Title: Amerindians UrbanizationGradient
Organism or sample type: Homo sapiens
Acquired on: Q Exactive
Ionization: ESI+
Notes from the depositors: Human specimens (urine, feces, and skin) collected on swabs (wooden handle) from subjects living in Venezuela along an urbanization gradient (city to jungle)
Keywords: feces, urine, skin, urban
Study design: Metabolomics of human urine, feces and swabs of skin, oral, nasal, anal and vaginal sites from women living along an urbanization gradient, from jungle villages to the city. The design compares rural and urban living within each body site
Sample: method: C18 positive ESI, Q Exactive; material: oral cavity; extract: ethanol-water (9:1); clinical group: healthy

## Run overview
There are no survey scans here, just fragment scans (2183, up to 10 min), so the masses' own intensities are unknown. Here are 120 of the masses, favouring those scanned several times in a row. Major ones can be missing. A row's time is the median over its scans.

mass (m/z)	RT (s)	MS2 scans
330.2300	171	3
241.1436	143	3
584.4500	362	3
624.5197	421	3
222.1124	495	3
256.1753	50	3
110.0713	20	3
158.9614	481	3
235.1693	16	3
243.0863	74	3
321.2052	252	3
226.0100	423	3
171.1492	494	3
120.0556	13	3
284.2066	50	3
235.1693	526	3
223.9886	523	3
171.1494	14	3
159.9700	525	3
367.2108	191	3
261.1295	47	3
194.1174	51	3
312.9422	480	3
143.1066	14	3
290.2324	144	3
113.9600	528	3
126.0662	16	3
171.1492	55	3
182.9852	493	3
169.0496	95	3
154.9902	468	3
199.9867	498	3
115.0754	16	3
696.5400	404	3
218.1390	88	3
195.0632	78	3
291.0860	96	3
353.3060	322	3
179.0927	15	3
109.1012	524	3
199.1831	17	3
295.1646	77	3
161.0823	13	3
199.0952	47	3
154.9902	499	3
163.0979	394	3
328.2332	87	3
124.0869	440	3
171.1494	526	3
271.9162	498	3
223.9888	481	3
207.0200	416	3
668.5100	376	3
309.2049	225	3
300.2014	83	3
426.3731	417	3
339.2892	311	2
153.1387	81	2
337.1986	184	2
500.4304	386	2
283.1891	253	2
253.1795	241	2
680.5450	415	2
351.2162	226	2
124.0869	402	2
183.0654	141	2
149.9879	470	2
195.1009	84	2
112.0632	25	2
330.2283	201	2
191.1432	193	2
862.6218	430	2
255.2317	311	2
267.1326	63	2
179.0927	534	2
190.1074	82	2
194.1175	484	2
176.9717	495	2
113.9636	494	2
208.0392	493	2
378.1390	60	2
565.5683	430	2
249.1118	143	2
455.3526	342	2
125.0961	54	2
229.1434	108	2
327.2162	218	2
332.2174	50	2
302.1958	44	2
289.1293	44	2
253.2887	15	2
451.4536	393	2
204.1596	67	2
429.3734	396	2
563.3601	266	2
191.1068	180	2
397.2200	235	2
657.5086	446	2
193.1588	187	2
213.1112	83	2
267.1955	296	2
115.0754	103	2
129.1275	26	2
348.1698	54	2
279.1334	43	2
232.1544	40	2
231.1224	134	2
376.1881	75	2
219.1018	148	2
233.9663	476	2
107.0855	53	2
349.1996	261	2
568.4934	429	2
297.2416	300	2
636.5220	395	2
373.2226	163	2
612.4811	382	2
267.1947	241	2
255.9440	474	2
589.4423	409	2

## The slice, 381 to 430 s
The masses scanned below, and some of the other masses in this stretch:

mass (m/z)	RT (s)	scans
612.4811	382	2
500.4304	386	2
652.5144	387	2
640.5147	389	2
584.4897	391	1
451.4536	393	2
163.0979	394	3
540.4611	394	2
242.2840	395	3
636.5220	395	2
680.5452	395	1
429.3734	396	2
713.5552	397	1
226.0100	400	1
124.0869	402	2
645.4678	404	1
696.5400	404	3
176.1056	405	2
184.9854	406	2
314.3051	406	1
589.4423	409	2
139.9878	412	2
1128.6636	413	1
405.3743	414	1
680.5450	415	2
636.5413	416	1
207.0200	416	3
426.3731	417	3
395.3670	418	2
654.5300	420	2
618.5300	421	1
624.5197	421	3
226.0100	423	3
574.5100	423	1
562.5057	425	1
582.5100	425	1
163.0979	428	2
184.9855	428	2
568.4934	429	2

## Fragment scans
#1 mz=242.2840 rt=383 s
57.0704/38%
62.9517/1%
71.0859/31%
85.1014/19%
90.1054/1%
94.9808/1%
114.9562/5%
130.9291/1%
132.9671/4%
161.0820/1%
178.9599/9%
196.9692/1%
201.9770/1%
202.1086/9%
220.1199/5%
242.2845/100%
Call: The ion is C16H36N+. Class: Organonitrogen compounds. This scan alone may not settle the call.
Fragment ions: 242.2845 precursor | 85.1014 C6H13+ (C10H23N lost) | 71.0859 C5H11+ (C11H25N lost) | 57.0704 C4H9+ (C12H27N lost)

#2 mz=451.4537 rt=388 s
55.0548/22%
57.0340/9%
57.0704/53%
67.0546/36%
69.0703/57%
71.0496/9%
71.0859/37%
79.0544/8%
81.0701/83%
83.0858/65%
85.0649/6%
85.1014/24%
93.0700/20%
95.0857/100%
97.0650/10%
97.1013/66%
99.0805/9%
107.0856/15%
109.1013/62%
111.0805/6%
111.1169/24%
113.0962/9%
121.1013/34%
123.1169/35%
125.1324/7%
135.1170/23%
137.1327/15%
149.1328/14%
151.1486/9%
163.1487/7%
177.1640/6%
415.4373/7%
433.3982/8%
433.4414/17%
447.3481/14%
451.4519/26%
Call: Candidate ion formulas, none certain: C30H59O2+ 0.76. Assuming C30H59O2+: peaks explained: 433.4414 C30H57O+, 177.1640 C13H21+, 163.1487 C12H19+, 151.1486 C11H19+, 149.1328 C11H17+, 137.1327 C10H17+, 135.1170 C10H15+, 125.1324 C9H17+, 123.1169 C9H15+, 113.0962 C7H13O+, 111.1169 C8H15+, 111.0805 C7H11O+, 109.1013 C8H13+, 107.0856 C8H11+, 99.0805 C6H11O+, 97.1013 C7H13+, 97.0650 C6H9O+, 95.0857 C7H11+, 93.0700 C7H9+, 85.1014 C6H13+, 85.0649 C5H9O+, 83.0858 C6H11+, 81.0701 C6H9+, 79.0544 C6H7+, 71.0859 C5H11+, 71.0496 C4H7O+, 69.0703 C5H9+, 67.0546 C5H7+, 57.0704 C4H9+, 57.0340 C3H5O+, 55.0548 C4H7+. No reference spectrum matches.

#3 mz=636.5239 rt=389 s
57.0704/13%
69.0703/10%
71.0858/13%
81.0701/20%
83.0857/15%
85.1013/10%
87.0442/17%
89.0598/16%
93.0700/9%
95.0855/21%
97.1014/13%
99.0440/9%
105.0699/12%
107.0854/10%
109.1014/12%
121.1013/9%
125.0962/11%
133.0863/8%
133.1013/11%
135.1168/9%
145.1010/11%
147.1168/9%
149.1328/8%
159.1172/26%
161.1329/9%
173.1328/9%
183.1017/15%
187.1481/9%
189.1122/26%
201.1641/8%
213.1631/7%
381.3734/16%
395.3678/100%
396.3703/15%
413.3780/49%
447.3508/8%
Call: Best ion formula, uncertain: C38H70NO6+.
Fragment ions: 413.3780 C29H49O+ | 381.3734 C25H49O2+ | 213.1631 C16H21+ | 201.1641 C15H21+ | 189.1122 C9H17O4+ | 187.1481 C14H19+ | 183.1017 C10H15O3+ | 173.1328 C13H17+ | 161.1329 C12H17+ | 159.1172 C12H15+ | 149.1328 C11H17+ | 147.1168 C11H15+ | 145.1010 C11H13+ | 135.1168 C10H15+ | 109.1014 C8H13+ | 107.0854 C8H11+ | 105.0699 C8H9+ | 99.0440 C5H7O2+ | 97.1014 C7H13+ | 95.0855 C7H11+ | 93.0700 C7H9+ | 87.0442 C4H7O2+ | 85.1013 C6H13+ | 83.0857 C6H11+ | 81.0701 C6H9+ | 71.0858 C5H11+ | 69.0703 C5H9+ | 57.0704 C4H9+

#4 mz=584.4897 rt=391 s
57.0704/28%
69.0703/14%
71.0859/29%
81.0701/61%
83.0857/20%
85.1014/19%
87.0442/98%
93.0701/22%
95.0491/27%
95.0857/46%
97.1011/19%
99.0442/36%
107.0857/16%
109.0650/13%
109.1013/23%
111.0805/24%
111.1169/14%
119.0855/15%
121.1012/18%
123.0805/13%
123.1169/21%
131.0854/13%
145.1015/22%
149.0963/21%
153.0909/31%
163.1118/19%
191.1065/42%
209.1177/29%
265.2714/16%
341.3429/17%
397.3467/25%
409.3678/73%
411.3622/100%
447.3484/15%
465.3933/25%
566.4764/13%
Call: Best ion formula, uncertain: C34H66NO6+.
Fragment ions: 566.4764 C34H64NO5+ (H2O lost) | 465.3933 C29H53O4+ (C5H13NO2 lost) | 409.3678 C26H49O3+ (C8H17NO3 lost) | 341.3429 C22H45O2+ | 209.1177 C12H17O3+ | 191.1065 C12H15O2+ | 163.1118 C11H15O+ | 153.0909 C9H13O2+ | 149.0963 C10H13O+ | 145.1015 C11H13+ | 131.0854 C10H11+ | 123.1169 C9H15+ | 119.0855 C9H11+ | 111.1169 C8H15+ | 111.0805 C7H11O+ | 109.1013 C8H13+ | 109.0650 C7H9O+ | 107.0857 C8H11+ | 99.0442 C5H7O2+ | 97.1011 C7H13+ | 95.0857 C7H11+ | 95.0491 C6H7O+ | 93.0701 C7H9+ | 87.0442 C4H7O2+ | 85.1014 C6H13+ | 83.0857 C6H11+ | 81.0701 C6H9+ | 71.0859 C5H11+ | 69.0703 C5H9+ | 57.0704 C4H9+

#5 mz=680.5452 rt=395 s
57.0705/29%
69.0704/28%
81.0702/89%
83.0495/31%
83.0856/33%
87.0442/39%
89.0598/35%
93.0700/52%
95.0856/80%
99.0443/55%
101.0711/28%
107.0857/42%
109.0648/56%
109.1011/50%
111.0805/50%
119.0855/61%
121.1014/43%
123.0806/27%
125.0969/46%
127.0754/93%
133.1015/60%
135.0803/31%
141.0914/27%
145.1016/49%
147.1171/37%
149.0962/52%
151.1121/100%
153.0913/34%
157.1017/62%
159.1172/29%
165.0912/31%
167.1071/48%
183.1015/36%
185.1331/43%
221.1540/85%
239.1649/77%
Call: Best ion formula, uncertain: C40H74NO7+. Another ion of the same compound would help confirm this.
Fragment ions: 239.1649 C14H23O3+ | 221.1540 C14H21O2+ | 185.1331 C14H17+ | 183.1015 C10H15O3+ | 167.1071 C10H15O2+ | 165.0912 C10H13O2+ | 159.1172 C12H15+ | 157.1017 C12H13+ | 153.0913 C9H13O2+ | 151.1121 C10H15O+ | 149.0962 C10H13O+ | 147.1171 C11H15+ | 145.1016 C11H13+ | 141.0914 C8H13O2+ | 135.0803 C9H11O+ | 127.0754 C7H11O2+ | 119.0855 C9H11+ | 111.0805 C7H11O+ | 109.1011 C8H13+ | 109.0648 C7H9O+ | 107.0857 C8H11+ | 99.0443 C5H7O2+ | 95.0856 C7H11+ | 93.0700 C7H9+ | 87.0442 C4H7O2+ | 83.0856 C6H11+ | 83.0495 C5H7O+ | 81.0702 C6H9+ | 69.0704 C5H9+ | 57.0705 C4H9+

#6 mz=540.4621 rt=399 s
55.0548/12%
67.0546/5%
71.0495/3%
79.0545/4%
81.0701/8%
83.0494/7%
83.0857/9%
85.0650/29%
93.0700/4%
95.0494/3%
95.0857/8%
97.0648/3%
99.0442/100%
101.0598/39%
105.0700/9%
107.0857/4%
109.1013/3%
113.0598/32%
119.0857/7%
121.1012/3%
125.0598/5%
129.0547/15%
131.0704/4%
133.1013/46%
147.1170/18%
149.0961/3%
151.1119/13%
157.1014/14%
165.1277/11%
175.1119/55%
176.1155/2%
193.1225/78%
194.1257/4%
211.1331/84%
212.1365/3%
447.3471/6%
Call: Best ion formula, uncertain: C32H62NO5+.
Fragment ions: 211.1331 C12H19O3+ | 193.1225 C12H17O2+ | 175.1119 C12H15O+ | 165.1277 C11H17O+ | 157.1014 C12H13+ | 151.1119 C10H15O+ | 147.1170 C11H15+ | 129.0547 C6H9O3+ | 125.0598 C7H9O2+ | 119.0857 C9H11+ | 113.0598 C6H9O2+ | 105.0700 C8H9+ | 101.0598 C5H9O2+ | 99.0442 C5H7O2+ | 95.0857 C7H11+ | 93.0700 C7H9+ | 85.0650 C5H9O+ | 83.0857 C6H11+ | 83.0494 C5H7O+ | 81.0701 C6H9+ | 79.0545 C6H7+ | 67.0546 C5H7+ | 55.0548 C4H7+

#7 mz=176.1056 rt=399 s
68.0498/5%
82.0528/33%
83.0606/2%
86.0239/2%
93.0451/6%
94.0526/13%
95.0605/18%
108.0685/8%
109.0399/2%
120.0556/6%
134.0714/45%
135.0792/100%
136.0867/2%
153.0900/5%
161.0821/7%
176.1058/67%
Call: Fragments with one fitting formula: 68.0498 C4H6N+. No formula scored well. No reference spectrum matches.

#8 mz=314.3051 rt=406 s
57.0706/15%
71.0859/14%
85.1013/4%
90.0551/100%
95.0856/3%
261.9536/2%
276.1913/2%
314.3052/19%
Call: Ion C19H40NO2+, likely [M+H]+ of C19H39NO2; structure open.
Fragment ions: 314.3052 precursor | 90.0551 C3H8NO2+ | 71.0859 C5H11+ | 57.0706 C4H9+

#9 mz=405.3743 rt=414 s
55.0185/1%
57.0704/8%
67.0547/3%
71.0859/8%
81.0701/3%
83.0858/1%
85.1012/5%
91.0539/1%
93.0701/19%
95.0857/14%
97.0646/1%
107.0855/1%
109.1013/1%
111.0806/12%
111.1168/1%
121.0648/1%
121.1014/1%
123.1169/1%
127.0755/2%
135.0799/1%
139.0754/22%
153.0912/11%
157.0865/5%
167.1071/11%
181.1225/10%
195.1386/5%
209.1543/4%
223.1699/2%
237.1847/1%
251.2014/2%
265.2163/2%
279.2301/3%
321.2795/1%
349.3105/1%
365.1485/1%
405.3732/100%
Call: Candidate ion formulas, none certain: C27H49O2+ 0.55. Assuming C27H49O2+: assigned ions: 349.3105 C23H41O2+, 321.2795 C21H37O2+, 265.2163 C17H29O2+, 251.2014 C16H27O2+, 237.1847 C15H25O2+, 223.1699 C14H23O2+, 209.1543 C13H21O2+, 195.1386 C12H19O2+, 181.1225 C11H17O2+, 167.1071 C10H15O2+, 153.0912 C9H13O2+, 139.0754 C8H11O2+, 135.0799 C9H11O+, 127.0755 C7H11O2+, 123.1169 C9H15+, 121.0648 C8H9O+, 111.1168 C8H15+, 111.0806 C7H11O+, 109.1013 C8H13+, 107.0855 C8H11+, 95.0857 C7H11+, 93.0701 C7H9+, 91.0539 C7H7+, 85.1012 C6H13+, 83.0858 C6H11+, 81.0701 C6H9+, 71.0859 C5H11+, 67.0547 C5H7+, 57.0704 C4H9+, 55.0185 C3H3O+. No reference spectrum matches.

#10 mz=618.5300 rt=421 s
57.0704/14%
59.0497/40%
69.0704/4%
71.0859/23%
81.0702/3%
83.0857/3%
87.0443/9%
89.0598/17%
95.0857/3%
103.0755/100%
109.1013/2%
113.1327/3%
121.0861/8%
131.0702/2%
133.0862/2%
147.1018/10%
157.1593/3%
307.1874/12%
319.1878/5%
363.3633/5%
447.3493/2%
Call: Best ion formula, uncertain: C35H72NO7+.
Fragment ions: 147.1018 C7H15O3+ | 103.0755 C5H11O2+ | 87.0443 C4H7O2+ | 71.0859 C5H11+ | 59.0497 C3H7O+ | 57.0704 C4H9+

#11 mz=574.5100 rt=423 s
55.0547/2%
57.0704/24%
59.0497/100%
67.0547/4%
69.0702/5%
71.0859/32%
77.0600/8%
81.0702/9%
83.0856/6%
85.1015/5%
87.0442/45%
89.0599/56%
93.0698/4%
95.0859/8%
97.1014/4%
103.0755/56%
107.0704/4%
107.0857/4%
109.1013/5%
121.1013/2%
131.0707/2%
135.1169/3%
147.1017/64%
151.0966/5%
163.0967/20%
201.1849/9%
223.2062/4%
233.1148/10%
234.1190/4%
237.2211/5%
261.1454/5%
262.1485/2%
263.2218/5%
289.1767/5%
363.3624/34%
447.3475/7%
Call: Fragments with one fitting formula: 95.0859 C7H11+, 89.0599 C4H9O2+, 87.0442 C4H7O2+, 83.0856 C6H11+, 81.0702 C6H9+, 77.0600 C3H9O2+, 71.0859 C5H11+, 69.0702 C5H9+, 59.0497 C3H7O+, 57.0704 C4H9+. Commonly read as 89.0599 (polyethylene glycol unit), though other structures fit. No formula scored well. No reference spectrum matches.

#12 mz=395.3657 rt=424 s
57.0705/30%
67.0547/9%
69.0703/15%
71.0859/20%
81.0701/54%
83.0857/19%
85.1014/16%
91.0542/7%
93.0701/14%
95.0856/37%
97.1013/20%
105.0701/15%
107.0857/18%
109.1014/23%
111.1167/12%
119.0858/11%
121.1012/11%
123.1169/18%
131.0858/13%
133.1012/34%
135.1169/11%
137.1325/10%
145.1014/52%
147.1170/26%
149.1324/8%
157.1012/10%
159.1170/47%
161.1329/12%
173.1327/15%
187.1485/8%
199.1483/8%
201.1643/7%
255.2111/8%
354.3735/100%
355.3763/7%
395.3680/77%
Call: Ion C29H47+, likely [M+H-2H2O]+ of C29H50O2; structure open.
Fragment ions: 395.3680 precursor | 255.2111 C19H27+ (C10H20 lost) | 201.1643 C15H21+ (C14H26 lost) | 199.1483 C15H19+ (C14H28 lost) | 187.1485 C14H19+ | 173.1327 C13H17+ | 161.1329 C12H17+ | 159.1170 C12H15+ | 157.1012 C12H13+ | 149.1324 C11H17+ | 147.1170 C11H15+ | 145.1014 C11H13+ | 137.1325 C10H17+ | 135.1169 C10H15+ | 131.0858 C10H11+ | 123.1169 C9H15+ | 119.0858 C9H11+ | 111.1167 C8H15+ | 109.1014 C8H13+ | 107.0857 C8H11+ | 105.0701 C8H9+ | 97.1013 C7H13+ | 95.0856 C7H11+ | 93.0701 C7H9+ | 91.0542 C7H7+ | 85.1014 C6H13+ | 83.0857 C6H11+ | 81.0701 C6H9+ | 71.0859 C5H11+ | 69.0703 C5H9+ | 67.0547 C5H7+ | 57.0705 C4H9+

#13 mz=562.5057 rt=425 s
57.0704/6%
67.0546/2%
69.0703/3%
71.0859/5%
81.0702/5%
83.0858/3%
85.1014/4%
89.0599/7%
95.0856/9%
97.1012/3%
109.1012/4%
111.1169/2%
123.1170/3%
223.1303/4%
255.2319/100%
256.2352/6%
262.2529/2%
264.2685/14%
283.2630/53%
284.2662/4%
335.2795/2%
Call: Fragments with one fitting formula: 95.0856 C7H11+, 89.0599 C4H9O2+, 57.0704 C4H9+. Candidate ion formulas, none certain: C32H68NO6+ 0.26. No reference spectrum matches.

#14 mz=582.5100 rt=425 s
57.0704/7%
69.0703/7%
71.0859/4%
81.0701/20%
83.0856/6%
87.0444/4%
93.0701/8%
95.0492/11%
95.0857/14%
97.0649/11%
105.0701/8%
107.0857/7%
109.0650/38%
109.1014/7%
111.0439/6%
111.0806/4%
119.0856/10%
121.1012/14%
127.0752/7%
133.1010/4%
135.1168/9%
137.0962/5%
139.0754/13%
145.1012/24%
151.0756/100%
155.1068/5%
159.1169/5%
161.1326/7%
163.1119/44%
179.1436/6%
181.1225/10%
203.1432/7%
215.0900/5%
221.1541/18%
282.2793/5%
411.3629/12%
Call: Candidate ion formulas, none certain: C35H68NO5+ 0.79. If right, neutral C35H64O5, [M+NH4]+. Assuming C35H68NO5+: peaks explained: 282.2793 C18H36NO+, 221.1541 C14H21O2+, 203.1432 C14H19O+, 181.1225 C11H17O2+, 179.1436 C12H19O+, 163.1119 C11H15O+, 161.1326 C12H17+, 159.1169 C12H15+, 155.1068 C9H15O2+, 151.0756 C9H11O2+, 145.1012 C11H13+, 139.0754 C8H11O2+, 137.0962 C9H13O+, 135.1168 C10H15+, 127.0752 C7H11O2+, 119.0856 C9H11+, 111.0806 C7H11O+, 111.0439 C6H7O2+, 109.1014 C8H13+, 109.0650 C7H9O+, 107.0857 C8H11+, 105.0701 C8H9+, 97.0649 C6H9O+, 95.0857 C7H11+, 95.0492 C6H7O+, 93.0701 C7H9+, 83.0856 C6H11+, 81.0701 C6H9+, 71.0859 C5H11+, 69.0703 C5H9+, 57.0704 C4H9+. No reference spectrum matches.

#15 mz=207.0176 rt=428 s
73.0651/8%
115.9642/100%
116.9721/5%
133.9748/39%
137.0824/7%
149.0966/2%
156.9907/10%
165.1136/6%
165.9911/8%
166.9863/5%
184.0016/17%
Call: Likely inorganic or metal-containing ion.

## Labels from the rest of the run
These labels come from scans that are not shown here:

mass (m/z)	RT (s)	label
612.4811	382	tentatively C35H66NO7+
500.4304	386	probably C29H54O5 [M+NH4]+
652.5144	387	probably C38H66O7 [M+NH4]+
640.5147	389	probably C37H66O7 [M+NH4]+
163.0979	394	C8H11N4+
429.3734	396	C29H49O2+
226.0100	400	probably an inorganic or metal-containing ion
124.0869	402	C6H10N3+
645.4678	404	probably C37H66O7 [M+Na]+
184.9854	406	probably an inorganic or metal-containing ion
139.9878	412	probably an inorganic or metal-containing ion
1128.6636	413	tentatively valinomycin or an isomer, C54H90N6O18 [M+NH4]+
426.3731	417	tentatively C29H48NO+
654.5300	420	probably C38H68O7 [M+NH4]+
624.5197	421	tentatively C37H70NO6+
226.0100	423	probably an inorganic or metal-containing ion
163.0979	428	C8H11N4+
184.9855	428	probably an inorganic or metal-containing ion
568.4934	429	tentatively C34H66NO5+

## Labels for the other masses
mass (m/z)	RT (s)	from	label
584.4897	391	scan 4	tentatively C34H66NO6+
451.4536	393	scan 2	no label
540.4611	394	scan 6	tentatively C32H62NO5+
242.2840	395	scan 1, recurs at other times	probably C16H36N+ (perhaps background, or a peak's tail)
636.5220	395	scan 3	tentatively C38H70NO6+
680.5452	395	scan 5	tentatively C40H74NO7+
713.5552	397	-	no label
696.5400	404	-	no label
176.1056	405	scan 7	no label
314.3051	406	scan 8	probably C19H39NO2 [M+H]+
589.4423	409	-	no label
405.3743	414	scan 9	no label
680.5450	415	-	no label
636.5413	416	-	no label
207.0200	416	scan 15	probably an inorganic or metal-containing ion
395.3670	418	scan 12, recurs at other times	probably C29H50O2 [M+H-2H2O]+ (perhaps background, or a peak's tail)
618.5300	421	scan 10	tentatively C35H72NO7+
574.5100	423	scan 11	no label
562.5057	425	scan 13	no label
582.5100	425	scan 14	no label